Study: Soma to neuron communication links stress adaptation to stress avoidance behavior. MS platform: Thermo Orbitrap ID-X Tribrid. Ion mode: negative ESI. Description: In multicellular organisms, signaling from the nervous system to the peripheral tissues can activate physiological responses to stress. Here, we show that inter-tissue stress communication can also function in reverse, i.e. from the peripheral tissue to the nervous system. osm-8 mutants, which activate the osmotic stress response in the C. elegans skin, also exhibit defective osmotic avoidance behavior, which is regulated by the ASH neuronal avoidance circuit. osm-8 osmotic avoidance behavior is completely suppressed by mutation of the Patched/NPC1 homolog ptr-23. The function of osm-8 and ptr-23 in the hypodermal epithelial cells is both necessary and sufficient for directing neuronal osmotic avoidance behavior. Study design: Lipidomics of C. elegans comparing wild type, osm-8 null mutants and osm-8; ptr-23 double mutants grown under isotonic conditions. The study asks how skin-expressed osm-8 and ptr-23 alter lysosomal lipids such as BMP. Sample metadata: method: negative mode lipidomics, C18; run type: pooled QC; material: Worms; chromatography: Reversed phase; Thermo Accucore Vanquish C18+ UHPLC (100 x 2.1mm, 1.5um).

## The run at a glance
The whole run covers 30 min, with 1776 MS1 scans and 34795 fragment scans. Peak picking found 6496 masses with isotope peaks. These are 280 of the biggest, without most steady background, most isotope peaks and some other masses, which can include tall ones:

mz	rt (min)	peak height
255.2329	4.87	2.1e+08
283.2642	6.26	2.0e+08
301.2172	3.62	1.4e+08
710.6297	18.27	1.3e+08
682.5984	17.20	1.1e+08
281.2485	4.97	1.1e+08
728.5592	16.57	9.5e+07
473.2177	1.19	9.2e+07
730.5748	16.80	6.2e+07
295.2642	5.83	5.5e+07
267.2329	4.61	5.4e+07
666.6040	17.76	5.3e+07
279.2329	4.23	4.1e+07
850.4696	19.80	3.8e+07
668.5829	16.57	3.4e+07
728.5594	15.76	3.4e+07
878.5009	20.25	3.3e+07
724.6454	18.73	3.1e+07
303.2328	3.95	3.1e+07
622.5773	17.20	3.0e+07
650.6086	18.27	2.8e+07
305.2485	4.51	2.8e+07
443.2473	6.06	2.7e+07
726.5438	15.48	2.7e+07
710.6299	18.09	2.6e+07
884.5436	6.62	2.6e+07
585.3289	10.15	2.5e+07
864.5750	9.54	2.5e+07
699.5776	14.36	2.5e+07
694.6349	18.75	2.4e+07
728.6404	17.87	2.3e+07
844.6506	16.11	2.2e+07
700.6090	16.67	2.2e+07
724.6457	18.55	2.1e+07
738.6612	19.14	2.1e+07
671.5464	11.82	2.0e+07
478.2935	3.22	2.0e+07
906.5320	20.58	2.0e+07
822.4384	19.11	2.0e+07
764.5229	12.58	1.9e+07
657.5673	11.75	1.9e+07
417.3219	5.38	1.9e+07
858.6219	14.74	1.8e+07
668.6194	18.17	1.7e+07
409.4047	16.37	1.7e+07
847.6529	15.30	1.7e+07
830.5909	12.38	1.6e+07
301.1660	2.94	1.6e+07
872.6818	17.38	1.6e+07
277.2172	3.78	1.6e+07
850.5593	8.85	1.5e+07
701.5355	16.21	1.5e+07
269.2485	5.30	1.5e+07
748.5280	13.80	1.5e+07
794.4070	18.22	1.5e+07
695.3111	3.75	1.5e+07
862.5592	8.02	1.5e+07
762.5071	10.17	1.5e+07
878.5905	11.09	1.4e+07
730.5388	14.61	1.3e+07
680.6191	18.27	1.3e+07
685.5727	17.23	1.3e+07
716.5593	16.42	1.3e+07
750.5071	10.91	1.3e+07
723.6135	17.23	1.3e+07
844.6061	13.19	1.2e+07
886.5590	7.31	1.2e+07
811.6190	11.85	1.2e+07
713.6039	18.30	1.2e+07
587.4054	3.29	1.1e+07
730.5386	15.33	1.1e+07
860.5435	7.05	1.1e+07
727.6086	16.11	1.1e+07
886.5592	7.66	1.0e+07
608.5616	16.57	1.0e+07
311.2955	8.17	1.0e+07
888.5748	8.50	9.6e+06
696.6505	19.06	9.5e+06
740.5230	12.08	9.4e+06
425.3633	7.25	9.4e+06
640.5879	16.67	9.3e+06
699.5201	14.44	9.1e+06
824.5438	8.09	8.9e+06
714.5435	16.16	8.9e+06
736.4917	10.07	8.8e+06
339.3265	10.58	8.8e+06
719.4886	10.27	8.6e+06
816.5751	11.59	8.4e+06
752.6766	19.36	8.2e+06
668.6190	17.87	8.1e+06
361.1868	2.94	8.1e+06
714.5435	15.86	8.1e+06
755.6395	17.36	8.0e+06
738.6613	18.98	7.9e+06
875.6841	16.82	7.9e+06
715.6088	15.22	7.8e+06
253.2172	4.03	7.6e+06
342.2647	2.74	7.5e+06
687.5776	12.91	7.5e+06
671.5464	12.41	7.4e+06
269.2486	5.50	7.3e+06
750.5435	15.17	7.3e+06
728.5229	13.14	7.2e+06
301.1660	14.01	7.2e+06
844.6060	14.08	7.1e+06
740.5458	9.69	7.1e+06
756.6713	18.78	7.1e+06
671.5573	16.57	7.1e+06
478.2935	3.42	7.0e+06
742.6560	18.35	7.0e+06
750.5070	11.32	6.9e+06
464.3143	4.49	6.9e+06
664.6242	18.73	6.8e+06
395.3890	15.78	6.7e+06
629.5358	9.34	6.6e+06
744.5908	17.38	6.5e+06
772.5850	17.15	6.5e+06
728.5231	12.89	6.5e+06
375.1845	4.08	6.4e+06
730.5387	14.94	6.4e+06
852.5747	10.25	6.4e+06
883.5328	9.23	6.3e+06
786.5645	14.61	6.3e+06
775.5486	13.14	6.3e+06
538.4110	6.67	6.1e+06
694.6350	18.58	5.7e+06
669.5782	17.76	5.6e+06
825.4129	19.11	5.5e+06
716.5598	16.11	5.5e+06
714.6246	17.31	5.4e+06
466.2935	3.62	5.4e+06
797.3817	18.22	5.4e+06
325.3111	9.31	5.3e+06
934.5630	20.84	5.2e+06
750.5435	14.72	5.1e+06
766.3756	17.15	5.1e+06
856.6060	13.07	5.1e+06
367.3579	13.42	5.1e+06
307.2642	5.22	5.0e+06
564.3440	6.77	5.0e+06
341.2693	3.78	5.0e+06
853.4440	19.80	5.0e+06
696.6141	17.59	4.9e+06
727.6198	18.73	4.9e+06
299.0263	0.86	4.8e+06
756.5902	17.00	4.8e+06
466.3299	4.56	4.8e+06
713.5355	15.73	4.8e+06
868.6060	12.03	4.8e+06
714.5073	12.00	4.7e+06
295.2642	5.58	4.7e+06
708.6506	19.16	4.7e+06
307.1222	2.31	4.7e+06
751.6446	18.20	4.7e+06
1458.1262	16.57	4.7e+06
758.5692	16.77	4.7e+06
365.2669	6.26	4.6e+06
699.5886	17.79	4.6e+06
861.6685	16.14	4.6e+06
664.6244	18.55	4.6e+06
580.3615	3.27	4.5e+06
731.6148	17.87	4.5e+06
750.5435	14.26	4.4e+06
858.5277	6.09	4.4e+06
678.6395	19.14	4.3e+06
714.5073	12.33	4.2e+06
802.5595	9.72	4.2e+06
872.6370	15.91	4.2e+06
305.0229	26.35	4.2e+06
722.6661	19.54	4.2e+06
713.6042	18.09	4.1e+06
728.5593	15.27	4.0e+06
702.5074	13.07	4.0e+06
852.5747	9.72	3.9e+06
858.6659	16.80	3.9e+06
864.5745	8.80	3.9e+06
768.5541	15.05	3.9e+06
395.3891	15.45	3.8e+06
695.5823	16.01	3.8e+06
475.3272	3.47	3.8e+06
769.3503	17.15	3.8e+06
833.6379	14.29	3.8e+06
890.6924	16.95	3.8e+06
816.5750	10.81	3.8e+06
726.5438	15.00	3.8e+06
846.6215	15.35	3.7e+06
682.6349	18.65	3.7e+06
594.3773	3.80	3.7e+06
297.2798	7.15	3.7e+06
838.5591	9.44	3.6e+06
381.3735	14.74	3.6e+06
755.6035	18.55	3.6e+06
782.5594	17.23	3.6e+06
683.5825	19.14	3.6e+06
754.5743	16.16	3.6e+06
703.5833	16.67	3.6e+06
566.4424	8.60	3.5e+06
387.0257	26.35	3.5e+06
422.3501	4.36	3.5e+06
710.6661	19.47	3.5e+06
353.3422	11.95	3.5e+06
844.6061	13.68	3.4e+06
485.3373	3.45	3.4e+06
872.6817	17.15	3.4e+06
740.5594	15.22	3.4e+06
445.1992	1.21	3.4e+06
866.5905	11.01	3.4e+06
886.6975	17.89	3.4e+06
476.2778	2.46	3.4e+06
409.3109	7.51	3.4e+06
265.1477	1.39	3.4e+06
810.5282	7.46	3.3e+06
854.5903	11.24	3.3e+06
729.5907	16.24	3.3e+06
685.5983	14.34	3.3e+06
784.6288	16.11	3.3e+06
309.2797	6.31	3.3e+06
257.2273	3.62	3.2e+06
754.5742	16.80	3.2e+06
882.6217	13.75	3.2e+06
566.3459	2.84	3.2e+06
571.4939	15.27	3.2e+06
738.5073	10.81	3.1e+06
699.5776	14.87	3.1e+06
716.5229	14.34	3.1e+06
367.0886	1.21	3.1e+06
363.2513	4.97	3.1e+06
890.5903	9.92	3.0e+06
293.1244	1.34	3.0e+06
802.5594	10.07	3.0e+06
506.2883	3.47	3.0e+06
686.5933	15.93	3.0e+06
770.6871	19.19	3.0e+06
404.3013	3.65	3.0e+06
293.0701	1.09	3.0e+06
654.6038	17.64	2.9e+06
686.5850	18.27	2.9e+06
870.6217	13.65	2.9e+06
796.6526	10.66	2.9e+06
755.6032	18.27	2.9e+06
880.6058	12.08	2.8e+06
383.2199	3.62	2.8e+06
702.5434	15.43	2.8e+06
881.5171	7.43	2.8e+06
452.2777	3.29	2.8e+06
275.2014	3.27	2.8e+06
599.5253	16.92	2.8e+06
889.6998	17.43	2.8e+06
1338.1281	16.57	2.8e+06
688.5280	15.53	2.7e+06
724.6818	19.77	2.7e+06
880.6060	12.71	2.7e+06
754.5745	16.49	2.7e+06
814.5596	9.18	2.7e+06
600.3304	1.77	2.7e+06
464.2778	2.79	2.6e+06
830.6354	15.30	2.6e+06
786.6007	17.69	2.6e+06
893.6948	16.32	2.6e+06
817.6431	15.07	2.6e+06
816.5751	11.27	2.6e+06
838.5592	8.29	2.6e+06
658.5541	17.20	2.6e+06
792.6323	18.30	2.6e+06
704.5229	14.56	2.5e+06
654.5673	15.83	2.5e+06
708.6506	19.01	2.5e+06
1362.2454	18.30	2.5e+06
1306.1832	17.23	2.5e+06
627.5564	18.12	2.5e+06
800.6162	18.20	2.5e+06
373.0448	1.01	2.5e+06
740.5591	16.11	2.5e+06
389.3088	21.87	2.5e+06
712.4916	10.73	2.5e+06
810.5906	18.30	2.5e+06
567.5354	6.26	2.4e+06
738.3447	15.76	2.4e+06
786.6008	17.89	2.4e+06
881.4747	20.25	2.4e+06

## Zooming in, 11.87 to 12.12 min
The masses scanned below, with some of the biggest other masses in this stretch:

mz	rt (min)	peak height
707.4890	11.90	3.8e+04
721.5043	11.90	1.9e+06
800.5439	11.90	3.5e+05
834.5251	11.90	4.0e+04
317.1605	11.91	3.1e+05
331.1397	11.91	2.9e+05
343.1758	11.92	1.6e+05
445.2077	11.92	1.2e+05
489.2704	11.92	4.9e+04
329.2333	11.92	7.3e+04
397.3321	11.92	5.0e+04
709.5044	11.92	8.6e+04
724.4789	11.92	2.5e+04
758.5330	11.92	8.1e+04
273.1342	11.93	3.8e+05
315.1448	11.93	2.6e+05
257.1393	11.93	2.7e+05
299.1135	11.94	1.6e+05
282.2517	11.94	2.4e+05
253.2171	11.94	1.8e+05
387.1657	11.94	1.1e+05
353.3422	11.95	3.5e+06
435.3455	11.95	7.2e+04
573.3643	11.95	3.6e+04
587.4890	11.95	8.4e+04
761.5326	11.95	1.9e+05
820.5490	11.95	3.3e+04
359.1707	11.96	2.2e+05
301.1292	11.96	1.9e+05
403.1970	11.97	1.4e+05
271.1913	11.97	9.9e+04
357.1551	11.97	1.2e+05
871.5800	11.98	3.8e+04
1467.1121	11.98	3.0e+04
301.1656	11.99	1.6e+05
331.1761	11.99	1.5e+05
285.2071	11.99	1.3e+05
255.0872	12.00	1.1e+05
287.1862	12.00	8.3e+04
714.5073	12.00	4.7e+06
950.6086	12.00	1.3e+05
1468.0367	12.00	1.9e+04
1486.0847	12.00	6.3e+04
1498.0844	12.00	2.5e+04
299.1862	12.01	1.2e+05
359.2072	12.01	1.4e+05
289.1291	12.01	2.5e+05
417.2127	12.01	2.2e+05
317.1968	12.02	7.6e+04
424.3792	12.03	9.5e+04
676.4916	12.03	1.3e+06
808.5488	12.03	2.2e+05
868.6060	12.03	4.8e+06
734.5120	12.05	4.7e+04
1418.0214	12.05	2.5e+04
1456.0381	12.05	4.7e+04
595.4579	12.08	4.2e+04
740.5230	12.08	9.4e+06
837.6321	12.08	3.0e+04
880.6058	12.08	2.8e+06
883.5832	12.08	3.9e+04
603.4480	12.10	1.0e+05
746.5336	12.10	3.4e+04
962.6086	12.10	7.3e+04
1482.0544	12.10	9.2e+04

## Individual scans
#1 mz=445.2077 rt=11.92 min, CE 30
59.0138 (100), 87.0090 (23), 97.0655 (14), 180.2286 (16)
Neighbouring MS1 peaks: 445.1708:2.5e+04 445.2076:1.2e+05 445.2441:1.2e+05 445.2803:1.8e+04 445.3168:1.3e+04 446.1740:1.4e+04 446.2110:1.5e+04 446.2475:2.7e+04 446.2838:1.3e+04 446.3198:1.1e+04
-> Best ion formula, uncertain: C21H33O10-. This scan alone may not settle the call. Estimated probability 0.88. The spectrum may be mixed.
Peak formulas, by exact mass: 97.0655 = C6H9O-; 87.0090 = C3H3O3-; 59.0138 = C2H3O2-

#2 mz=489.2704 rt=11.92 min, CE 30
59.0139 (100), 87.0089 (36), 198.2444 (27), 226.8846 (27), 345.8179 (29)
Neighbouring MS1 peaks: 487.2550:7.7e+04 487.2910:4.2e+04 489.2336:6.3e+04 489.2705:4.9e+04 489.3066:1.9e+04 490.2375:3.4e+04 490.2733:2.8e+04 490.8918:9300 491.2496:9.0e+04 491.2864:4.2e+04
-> The ion is C24H41O10-. This scan alone may not settle the call. Estimated probability 0.93. The spectrum may be mixed.
Peak formulas, by exact mass: 87.0089 = C3H3O3-; 59.0139 = C2H3O2-

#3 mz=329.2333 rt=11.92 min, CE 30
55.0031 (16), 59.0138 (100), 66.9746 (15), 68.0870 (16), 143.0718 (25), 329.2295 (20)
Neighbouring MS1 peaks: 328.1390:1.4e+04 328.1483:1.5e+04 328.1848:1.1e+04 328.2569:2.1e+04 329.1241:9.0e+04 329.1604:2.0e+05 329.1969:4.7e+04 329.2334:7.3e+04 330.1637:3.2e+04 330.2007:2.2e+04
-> Best ion formula, uncertain: C18H33O5-. Estimated probability 0.64. The spectrum may be mixed.
Peak formulas, by exact mass: 329.2295 = C18H33O5- (precursor); 143.0718 = C7H11O3-; 59.0138 = C2H3O2-

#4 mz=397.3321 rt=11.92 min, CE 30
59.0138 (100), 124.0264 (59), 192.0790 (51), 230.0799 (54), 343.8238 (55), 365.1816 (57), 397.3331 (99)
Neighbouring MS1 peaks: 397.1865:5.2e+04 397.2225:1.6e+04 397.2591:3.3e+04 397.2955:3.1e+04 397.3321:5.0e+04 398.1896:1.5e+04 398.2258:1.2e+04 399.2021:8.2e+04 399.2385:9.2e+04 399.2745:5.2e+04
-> Best ion formula, uncertain: C24H45O4-. The spectrum may be mixed.

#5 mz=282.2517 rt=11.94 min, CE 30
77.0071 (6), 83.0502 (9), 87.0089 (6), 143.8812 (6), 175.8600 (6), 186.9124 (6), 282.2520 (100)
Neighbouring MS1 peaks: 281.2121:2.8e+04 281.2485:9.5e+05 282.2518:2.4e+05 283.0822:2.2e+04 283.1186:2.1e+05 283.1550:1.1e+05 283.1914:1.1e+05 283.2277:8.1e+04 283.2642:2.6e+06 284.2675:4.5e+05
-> Best ion formula, uncertain: C18H33O2-. What was isolated is the M+1 isotope of that ion.

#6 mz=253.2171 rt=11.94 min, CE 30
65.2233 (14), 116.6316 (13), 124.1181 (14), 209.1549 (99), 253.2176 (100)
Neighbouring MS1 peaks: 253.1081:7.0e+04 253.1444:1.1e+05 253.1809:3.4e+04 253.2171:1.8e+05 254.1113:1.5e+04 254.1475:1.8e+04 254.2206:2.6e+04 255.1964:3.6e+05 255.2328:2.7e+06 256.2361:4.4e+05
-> Likely formula C16H30O2 ([M-H]-, ion C16H29O2-). This scan alone may not settle the call. Estimated probability 0.71. The spectrum may be mixed.
Peak formulas, by exact mass: 253.2176 = C16H29O2- (precursor); 209.1549 = C13H21O2- (loss of C3H8)

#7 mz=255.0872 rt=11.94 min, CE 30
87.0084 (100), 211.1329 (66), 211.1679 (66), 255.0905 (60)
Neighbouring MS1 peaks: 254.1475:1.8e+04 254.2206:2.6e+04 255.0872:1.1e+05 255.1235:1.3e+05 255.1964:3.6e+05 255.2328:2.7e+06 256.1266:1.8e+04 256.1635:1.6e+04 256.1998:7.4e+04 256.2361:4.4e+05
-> The ion is C12H15O6-. The spectrum may be mixed.

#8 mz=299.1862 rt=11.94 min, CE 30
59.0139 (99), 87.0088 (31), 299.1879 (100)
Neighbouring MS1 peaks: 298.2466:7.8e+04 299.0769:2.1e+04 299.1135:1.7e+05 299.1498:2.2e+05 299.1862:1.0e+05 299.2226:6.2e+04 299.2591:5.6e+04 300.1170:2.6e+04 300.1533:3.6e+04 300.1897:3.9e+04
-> Best ion formula, uncertain: C16H27O5-. Estimated probability 0.89. The spectrum may be mixed.
Peak formulas, by exact mass: 299.1879 = C16H27O5- (precursor); 87.0088 = C3H3O3-; 59.0139 = C2H3O2-

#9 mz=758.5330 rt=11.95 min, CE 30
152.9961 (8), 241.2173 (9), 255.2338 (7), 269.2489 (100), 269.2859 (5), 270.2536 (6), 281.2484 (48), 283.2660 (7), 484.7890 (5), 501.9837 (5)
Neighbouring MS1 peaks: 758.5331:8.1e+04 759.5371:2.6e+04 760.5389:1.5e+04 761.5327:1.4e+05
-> Likely formula C41H78NO9P ([M-H]-, ion C41H77NO9P-). Estimated probability 0.71.
Peak formulas, by exact mass: 281.2484 = C18H33O2-; 269.2859 = C18H37O-; 269.2489 = C17H33O2-; 255.2338 = C16H31O2-; 241.2173 = C15H29O2-; 152.9961 = C3H6O5P-

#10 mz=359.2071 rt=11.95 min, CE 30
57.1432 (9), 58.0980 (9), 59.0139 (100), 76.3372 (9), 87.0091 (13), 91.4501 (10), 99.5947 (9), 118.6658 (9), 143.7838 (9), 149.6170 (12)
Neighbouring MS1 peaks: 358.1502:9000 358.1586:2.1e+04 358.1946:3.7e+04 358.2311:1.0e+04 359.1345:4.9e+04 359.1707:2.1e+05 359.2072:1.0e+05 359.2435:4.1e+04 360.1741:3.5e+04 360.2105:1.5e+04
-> The ion is C18H31O7-. Estimated probability 0.98. The spectrum may be mixed.
Peak formulas, by exact mass: 87.0091 = C3H3O3-; 59.0139 = C2H3O2-

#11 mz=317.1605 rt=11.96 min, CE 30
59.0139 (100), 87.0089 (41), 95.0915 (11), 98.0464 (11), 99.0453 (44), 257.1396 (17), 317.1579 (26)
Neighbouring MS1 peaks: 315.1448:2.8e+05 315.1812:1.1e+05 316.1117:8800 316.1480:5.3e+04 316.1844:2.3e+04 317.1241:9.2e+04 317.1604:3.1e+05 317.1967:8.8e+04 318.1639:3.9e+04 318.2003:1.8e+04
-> The ion is C15H25O7-. Estimated probability 0.92.
Peak formulas, by exact mass: 317.1579 = C15H25O7- (precursor); 257.1396 = C13H21O5- (loss of C2H4O2); 99.0453 = C5H7O2-; 87.0089 = C3H3O3-; 59.0139 = C2H3O2-

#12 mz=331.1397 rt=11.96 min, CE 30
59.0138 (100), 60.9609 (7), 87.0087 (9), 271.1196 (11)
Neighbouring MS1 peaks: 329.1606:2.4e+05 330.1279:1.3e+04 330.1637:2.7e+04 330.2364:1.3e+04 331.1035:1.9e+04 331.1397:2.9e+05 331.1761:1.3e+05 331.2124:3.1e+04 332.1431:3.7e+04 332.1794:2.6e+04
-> The ion is C15H23O8-. Estimated probability 0.99.
Peak formulas, by exact mass: 271.1196 = C13H19O6- (loss of C2H4O2); 87.0087 = C3H3O3-; 59.0138 = C2H3O2-

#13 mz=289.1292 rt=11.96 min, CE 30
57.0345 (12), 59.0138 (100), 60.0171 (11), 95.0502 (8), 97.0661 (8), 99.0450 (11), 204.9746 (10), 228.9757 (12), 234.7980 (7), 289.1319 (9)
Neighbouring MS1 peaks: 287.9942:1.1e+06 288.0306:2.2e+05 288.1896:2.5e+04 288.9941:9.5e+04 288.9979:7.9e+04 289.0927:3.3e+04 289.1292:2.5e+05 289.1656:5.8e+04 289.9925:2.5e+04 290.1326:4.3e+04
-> The ion is C13H21O7-. This scan alone may not settle the call. Estimated probability 0.94. The spectrum may be mixed.
Peak formulas, by exact mass: 289.1319 = C13H21O7- (precursor); 99.0450 = C5H7O2-; 97.0661 = C6H9O-; 95.0502 = C6H7O-; 59.0138 = C2H3O2-; 57.0345 = C3H5O-

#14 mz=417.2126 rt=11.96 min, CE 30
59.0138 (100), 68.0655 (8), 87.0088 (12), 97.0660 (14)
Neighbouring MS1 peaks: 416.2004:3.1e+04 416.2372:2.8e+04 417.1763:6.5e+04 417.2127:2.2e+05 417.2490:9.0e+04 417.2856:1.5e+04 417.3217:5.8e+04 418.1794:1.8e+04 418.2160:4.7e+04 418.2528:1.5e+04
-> The ion is C20H33O9-. Estimated probability 0.97.
Peak formulas, by exact mass: 97.0660 = C6H9O-; 87.0088 = C3H3O3-; 59.0138 = C2H3O2-

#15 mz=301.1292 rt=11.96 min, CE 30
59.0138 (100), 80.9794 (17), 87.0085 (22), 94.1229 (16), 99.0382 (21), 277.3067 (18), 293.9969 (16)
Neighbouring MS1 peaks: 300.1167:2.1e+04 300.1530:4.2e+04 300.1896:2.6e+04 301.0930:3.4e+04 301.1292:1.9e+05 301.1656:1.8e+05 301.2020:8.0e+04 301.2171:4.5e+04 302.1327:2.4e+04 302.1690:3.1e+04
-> The ion is C14H21O7-. This scan alone may not settle the call. Estimated probability 0.96. The spectrum may be mixed.
Peak formulas, by exact mass: 87.0085 = C3H3O3-; 59.0138 = C2H3O2-

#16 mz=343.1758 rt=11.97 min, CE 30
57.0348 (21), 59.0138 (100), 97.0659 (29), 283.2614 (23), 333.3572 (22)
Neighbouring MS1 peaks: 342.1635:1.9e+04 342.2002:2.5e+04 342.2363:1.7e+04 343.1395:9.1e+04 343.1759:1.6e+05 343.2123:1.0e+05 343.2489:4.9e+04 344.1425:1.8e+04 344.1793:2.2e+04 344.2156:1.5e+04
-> The ion is C17H27O7-. Estimated probability 0.94.
Peak formulas, by exact mass: 97.0659 = C6H9O-; 59.0138 = C2H3O2-; 57.0348 = C3H5O-

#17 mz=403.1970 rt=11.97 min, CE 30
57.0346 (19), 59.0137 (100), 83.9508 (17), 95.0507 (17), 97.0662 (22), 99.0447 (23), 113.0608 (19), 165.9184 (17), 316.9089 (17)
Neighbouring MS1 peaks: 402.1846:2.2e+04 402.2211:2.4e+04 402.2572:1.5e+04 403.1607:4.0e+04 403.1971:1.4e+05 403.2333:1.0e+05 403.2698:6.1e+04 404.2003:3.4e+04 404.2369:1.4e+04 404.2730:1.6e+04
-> The ion is C19H31O9-. Estimated probability 1.00.
Peak formulas, by exact mass: 113.0608 = C6H9O2-; 99.0447 = C5H7O2-; 97.0662 = C6H9O-; 95.0507 = C6H7O-; 59.0137 = C2H3O2-; 57.0346 = C3H5O-

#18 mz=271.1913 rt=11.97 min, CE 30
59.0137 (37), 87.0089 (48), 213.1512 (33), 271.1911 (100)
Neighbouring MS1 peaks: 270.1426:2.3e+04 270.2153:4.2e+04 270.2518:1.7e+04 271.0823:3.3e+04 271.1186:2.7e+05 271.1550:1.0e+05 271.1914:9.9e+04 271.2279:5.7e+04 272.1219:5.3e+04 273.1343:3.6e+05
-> The ion is C15H27O4-. Estimated probability 0.99.
Peak formulas, by exact mass: 271.1911 = C15H27O4- (precursor); 87.0089 = C3H3O3-; 59.0137 = C2H3O2-

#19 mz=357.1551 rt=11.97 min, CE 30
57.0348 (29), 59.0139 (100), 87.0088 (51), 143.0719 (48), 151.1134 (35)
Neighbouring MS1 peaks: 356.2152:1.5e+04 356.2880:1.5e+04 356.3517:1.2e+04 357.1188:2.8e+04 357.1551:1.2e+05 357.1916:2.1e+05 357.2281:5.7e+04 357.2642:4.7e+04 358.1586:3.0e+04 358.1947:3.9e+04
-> The ion is C17H25O8-. Estimated probability 0.92.
Peak formulas, by exact mass: 151.1134 = C10H15O-; 143.0719 = C7H11O3-; 87.0088 = C3H3O3-; 59.0139 = C2H3O2-; 57.0348 = C3H5O-

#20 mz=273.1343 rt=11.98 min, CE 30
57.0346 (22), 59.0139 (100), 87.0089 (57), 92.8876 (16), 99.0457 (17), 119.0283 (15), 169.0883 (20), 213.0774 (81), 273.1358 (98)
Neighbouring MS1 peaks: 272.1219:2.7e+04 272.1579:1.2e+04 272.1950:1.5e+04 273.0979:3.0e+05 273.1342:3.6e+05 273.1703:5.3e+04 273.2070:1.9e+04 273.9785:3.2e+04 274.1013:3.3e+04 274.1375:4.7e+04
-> The ion is C13H21O6-. Estimated probability 1.00.
Peak formulas, by exact mass: 273.1358 = C13H21O6- (precursor); 213.0774 = C10H13O5- (loss of C3H8O); 99.0457 = C5H7O2-; 87.0089 = C3H3O3-; 59.0139 = C2H3O2-; 57.0346 = C3H5O-

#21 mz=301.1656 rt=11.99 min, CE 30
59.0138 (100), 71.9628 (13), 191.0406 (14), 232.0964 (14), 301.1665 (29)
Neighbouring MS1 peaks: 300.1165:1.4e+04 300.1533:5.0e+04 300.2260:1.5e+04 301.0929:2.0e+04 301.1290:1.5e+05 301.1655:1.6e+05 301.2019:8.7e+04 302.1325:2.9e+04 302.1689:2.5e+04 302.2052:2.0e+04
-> The ion is C15H25O6-. Estimated probability 0.97.
Peak formulas, by exact mass: 301.1665 = C15H25O6- (precursor); 59.0138 = C2H3O2-

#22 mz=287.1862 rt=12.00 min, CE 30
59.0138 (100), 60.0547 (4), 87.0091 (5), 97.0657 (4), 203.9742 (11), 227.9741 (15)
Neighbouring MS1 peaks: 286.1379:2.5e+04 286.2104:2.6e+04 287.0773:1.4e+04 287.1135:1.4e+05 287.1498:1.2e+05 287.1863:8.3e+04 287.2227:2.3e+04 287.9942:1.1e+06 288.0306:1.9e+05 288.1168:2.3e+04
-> The ion is C15H27O5-. This ion alone may not settle the call. Estimated probability 0.94.
Peak formulas, by exact mass: 97.0657 = C6H9O-; 87.0091 = C3H3O3-; 59.0138 = C2H3O2-

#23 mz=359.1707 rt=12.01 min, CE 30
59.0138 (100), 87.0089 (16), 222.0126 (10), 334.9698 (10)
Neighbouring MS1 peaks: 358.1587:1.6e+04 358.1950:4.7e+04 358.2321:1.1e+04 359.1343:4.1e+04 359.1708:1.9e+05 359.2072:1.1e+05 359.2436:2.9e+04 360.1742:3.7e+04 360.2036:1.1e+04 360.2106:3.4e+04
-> The ion is C17H27O8-. Estimated probability 0.92.
Peak formulas, by exact mass: 87.0089 = C3H3O3-; 59.0138 = C2H3O2-

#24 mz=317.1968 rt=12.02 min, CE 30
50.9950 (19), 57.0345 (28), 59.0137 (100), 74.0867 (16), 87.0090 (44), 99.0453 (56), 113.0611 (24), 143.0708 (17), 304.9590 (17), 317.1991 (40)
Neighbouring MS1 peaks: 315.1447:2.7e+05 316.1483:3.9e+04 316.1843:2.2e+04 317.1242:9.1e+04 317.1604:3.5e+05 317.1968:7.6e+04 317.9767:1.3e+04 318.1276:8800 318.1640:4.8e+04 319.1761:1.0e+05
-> The ion is C16H29O6-. Estimated probability 0.98.
Peak formulas, by exact mass: 317.1991 = C16H29O6- (precursor); 143.0708 = C7H11O3-; 113.0611 = C6H9O2-; 99.0453 = C5H7O2-; 87.0090 = C3H3O3-; 59.0137 = C2H3O2-; 57.0345 = C3H5O-

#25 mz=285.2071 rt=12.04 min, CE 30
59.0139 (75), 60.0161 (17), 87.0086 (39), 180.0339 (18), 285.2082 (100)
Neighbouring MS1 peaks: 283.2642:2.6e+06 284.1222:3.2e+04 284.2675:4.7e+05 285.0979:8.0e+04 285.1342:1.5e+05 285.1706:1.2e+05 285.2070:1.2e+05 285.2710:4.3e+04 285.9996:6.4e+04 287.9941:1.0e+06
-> The ion is C16H29O4-. Estimated probability 0.96.
Peak formulas, by exact mass: 285.2082 = C16H29O4- (precursor); 87.0086 = C3H3O3-; 59.0139 = C2H3O2-

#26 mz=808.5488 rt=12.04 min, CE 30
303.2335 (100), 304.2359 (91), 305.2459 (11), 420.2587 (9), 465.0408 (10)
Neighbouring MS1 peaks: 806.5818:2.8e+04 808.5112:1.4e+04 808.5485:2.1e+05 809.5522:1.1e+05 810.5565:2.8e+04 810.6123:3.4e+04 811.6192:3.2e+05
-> Best ion formula, uncertain: C45H79NO9P-. This scan alone may not settle the call.

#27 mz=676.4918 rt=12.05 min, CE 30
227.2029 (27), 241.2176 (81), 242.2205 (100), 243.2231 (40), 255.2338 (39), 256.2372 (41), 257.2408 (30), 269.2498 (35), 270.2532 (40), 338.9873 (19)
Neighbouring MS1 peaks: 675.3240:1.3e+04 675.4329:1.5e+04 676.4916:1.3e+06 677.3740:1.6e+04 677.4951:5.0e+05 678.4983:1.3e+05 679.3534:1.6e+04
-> The ion is C36H71NO8P-.

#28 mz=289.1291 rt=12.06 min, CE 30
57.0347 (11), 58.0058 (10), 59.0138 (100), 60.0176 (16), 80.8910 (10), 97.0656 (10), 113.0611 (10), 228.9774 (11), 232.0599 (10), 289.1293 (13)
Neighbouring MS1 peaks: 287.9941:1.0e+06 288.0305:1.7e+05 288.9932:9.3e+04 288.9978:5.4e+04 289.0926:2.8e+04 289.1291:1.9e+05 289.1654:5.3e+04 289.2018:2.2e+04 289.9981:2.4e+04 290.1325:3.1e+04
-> Best ion formula, uncertain: C13H21O7-. Estimated probability 0.80. The spectrum may be mixed.
Peak formulas, by exact mass: 289.1293 = C13H21O7- (precursor); 113.0611 = C6H9O2-; 97.0656 = C6H9O-; 59.0138 = C2H3O2-; 57.0347 = C3H5O-

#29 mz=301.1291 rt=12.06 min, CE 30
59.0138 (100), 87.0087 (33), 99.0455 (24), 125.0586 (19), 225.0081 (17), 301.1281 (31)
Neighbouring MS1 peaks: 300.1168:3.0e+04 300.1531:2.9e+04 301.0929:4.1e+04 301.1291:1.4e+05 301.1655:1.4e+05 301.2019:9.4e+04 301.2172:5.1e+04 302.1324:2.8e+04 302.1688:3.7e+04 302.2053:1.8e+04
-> Best ion formula, uncertain: C14H21O7-. Estimated probability 0.87. The spectrum may be mixed.
Peak formulas, by exact mass: 301.1281 = C14H21O7- (precursor); 99.0455 = C5H7O2-; 87.0087 = C3H3O3-; 59.0138 = C2H3O2-

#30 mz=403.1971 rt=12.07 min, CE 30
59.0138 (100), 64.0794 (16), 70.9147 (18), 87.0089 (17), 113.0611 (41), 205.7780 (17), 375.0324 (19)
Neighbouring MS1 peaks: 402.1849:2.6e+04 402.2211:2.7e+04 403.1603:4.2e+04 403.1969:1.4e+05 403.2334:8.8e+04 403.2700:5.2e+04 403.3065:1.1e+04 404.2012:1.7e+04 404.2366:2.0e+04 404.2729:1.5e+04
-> Best ion formula, uncertain: C19H31O9-. Estimated probability 0.88. The spectrum may be mixed.
Peak formulas, by exact mass: 113.0611 = C6H9O2-; 87.0089 = C3H3O3-; 59.0138 = C2H3O2-

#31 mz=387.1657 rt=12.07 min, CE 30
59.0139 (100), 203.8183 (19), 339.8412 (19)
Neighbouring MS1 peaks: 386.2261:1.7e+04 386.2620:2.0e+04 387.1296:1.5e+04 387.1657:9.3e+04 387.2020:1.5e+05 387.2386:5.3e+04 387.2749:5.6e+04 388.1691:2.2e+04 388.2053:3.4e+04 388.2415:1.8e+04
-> Best ion formula, uncertain: C18H27O9-. Estimated probability 0.79. The spectrum may be mixed.
Peak formulas, by exact mass: 59.0139 = C2H3O2-

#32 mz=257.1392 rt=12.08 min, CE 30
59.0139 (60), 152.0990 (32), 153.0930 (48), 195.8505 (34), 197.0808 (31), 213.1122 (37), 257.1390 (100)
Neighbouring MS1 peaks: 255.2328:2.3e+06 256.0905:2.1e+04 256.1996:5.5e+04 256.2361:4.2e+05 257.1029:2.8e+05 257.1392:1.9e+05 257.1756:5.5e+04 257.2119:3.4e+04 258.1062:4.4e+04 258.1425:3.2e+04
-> Best ion formula, uncertain: C13H21O5-. The spectrum may be mixed.

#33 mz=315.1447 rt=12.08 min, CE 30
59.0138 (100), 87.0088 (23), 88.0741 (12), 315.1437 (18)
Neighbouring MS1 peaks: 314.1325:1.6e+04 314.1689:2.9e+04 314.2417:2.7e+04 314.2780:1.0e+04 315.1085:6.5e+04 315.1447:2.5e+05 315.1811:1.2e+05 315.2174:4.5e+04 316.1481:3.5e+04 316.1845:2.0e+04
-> Best ion formula, uncertain: C15H23O7-. This scan alone may not settle the call. Estimated probability 0.84.
Peak formulas, by exact mass: 315.1437 = C15H23O7- (precursor); 87.0088 = C3H3O3-; 59.0138 = C2H3O2-

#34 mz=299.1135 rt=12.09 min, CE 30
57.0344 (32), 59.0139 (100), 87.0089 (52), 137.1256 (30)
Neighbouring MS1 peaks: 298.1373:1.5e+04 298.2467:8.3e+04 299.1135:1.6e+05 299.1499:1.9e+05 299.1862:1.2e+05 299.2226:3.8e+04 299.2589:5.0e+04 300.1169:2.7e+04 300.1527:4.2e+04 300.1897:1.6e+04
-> Best ion formula, uncertain: C14H19O7-. Estimated probability 0.86. The spectrum may be mixed.
Peak formulas, by exact mass: 87.0089 = C3H3O3-; 59.0139 = C2H3O2-; 57.0344 = C3H5O-

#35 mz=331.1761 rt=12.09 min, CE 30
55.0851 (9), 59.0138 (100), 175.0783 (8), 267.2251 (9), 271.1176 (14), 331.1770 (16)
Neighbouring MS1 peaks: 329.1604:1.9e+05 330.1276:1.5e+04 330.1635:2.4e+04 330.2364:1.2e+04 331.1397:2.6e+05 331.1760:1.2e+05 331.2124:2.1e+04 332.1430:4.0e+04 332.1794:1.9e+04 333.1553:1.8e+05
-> Best ion formula, uncertain: C16H27O7-. Estimated probability 0.73. The spectrum may be mixed.
Peak formulas, by exact mass: 331.1770 = C16H27O7- (precursor); 59.0138 = C2H3O2-

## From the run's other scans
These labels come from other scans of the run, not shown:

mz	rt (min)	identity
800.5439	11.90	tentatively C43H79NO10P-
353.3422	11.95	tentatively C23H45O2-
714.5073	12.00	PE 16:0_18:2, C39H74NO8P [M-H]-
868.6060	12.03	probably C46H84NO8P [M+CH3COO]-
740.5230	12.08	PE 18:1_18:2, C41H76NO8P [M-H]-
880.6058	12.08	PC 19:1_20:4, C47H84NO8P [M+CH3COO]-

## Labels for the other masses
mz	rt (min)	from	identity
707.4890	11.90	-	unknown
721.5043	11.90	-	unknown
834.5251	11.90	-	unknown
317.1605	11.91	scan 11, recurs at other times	C15H25O7- (perhaps background, or a peak's tail)
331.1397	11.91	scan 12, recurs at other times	C15H23O8- (perhaps background, or a peak's tail)
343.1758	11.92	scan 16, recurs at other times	C17H27O7- (perhaps background, or a peak's tail)
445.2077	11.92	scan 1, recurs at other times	tentatively C21H33O10- (the spectrum may be mixed) (perhaps background, or a peak's tail)
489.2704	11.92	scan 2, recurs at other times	probably C24H41O10- (the spectrum may be mixed) (perhaps background, or a peak's tail)
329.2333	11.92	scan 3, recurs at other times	tentatively C18H33O5- (the spectrum may be mixed) (perhaps background, or a peak's tail)
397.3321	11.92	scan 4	tentatively C24H45O4- (the spectrum may be mixed)
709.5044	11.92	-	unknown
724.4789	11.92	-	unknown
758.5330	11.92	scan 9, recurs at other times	probably C41H78NO9P [M-H]- (perhaps background, or a peak's tail)
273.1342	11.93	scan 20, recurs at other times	C13H21O6- (perhaps background, or a peak's tail)
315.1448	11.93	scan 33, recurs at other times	tentatively C15H23O7- (perhaps background, or a peak's tail)
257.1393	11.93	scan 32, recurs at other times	tentatively C13H21O5- (the spectrum may be mixed) (perhaps background, or a peak's tail)
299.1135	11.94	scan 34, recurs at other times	tentatively C14H19O7- (the spectrum may be mixed) (perhaps background, or a peak's tail)
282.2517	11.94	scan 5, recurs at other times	perhaps an isotope peak of C18H33O2- (perhaps background, or a peak's tail)
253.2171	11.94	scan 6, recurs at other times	probably C16H30O2 [M-H]- (the spectrum may be mixed) (perhaps background, or a peak's tail)
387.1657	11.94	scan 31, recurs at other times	tentatively C18H27O9- (the spectrum may be mixed) (perhaps background, or a peak's tail)
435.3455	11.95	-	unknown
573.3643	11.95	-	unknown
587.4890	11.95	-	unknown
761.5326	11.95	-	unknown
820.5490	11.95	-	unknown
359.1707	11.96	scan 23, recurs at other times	C17H27O8- (perhaps background, or a peak's tail)
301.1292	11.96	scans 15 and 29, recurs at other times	probably C14H21O7- (the spectrum may be mixed) (perhaps background, or a peak's tail)
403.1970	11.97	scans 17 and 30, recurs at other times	C19H31O9- (perhaps background, or a peak's tail)
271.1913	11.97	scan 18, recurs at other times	C15H27O4- (perhaps background, or a peak's tail)
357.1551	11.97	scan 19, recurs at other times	C17H25O8- (perhaps background, or a peak's tail)
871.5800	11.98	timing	probably [M+NO3]- of the molecule that gives 868.6060 (C46H84NO8P)
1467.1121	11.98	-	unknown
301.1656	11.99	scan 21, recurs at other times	C15H25O6- (perhaps background, or a peak's tail)
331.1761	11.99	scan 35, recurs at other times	tentatively C16H27O7- (the spectrum may be mixed) (perhaps background, or a peak's tail)
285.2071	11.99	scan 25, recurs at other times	C16H29O4- (perhaps background, or a peak's tail)
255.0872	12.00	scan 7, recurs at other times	probably C12H15O6- (the spectrum may be mixed) (perhaps background, or a peak's tail)
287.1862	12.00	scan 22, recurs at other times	probably C15H27O5- (perhaps background, or a peak's tail)
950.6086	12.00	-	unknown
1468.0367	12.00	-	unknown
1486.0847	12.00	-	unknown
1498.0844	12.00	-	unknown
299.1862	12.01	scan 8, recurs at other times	tentatively C16H27O5- (the spectrum may be mixed) (perhaps background, or a peak's tail)
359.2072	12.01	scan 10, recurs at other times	C18H31O7- (the spectrum may be mixed) (perhaps background, or a peak's tail)
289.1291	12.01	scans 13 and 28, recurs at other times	probably C13H21O7- (the spectrum may be mixed) (perhaps background, or a peak's tail)
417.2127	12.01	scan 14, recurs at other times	C20H33O9- (perhaps background, or a peak's tail)
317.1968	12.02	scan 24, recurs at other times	C16H29O6- (perhaps background, or a peak's tail)
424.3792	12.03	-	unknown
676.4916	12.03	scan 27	probably C36H71NO8P-
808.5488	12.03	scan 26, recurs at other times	tentatively C45H79NO9P- (perhaps background, or a peak's tail)
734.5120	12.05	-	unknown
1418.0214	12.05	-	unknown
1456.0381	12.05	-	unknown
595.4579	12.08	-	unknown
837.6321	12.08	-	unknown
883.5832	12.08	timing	probably [M+NO3]- of the molecule that gives 880.6058 (PC 19:1_20:4)
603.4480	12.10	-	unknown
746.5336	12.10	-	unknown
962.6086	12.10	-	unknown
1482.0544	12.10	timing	probably [2M-H]- of the molecule that gives 740.5230 (PE 18:1_18:2)

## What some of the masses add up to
- At 12.03 min, 2 masses probably come from one molecule, C46H84NO8P: 868.6060 [M+CH3COO]- and 871.5800 [M+NO3]-.
- At 12.08 min, 2 masses probably come from one molecule, PE 18:1_18:2 (C41H76NO8P): 740.5230 [M-H]- and 1482.0544 [2M-H]-.
- At 12.08 min, 2 masses probably come from one molecule, PC 19:1_20:4 (C47H84NO8P): 880.6058 [M+CH3COO]- and 883.5832 [M+NO3]-.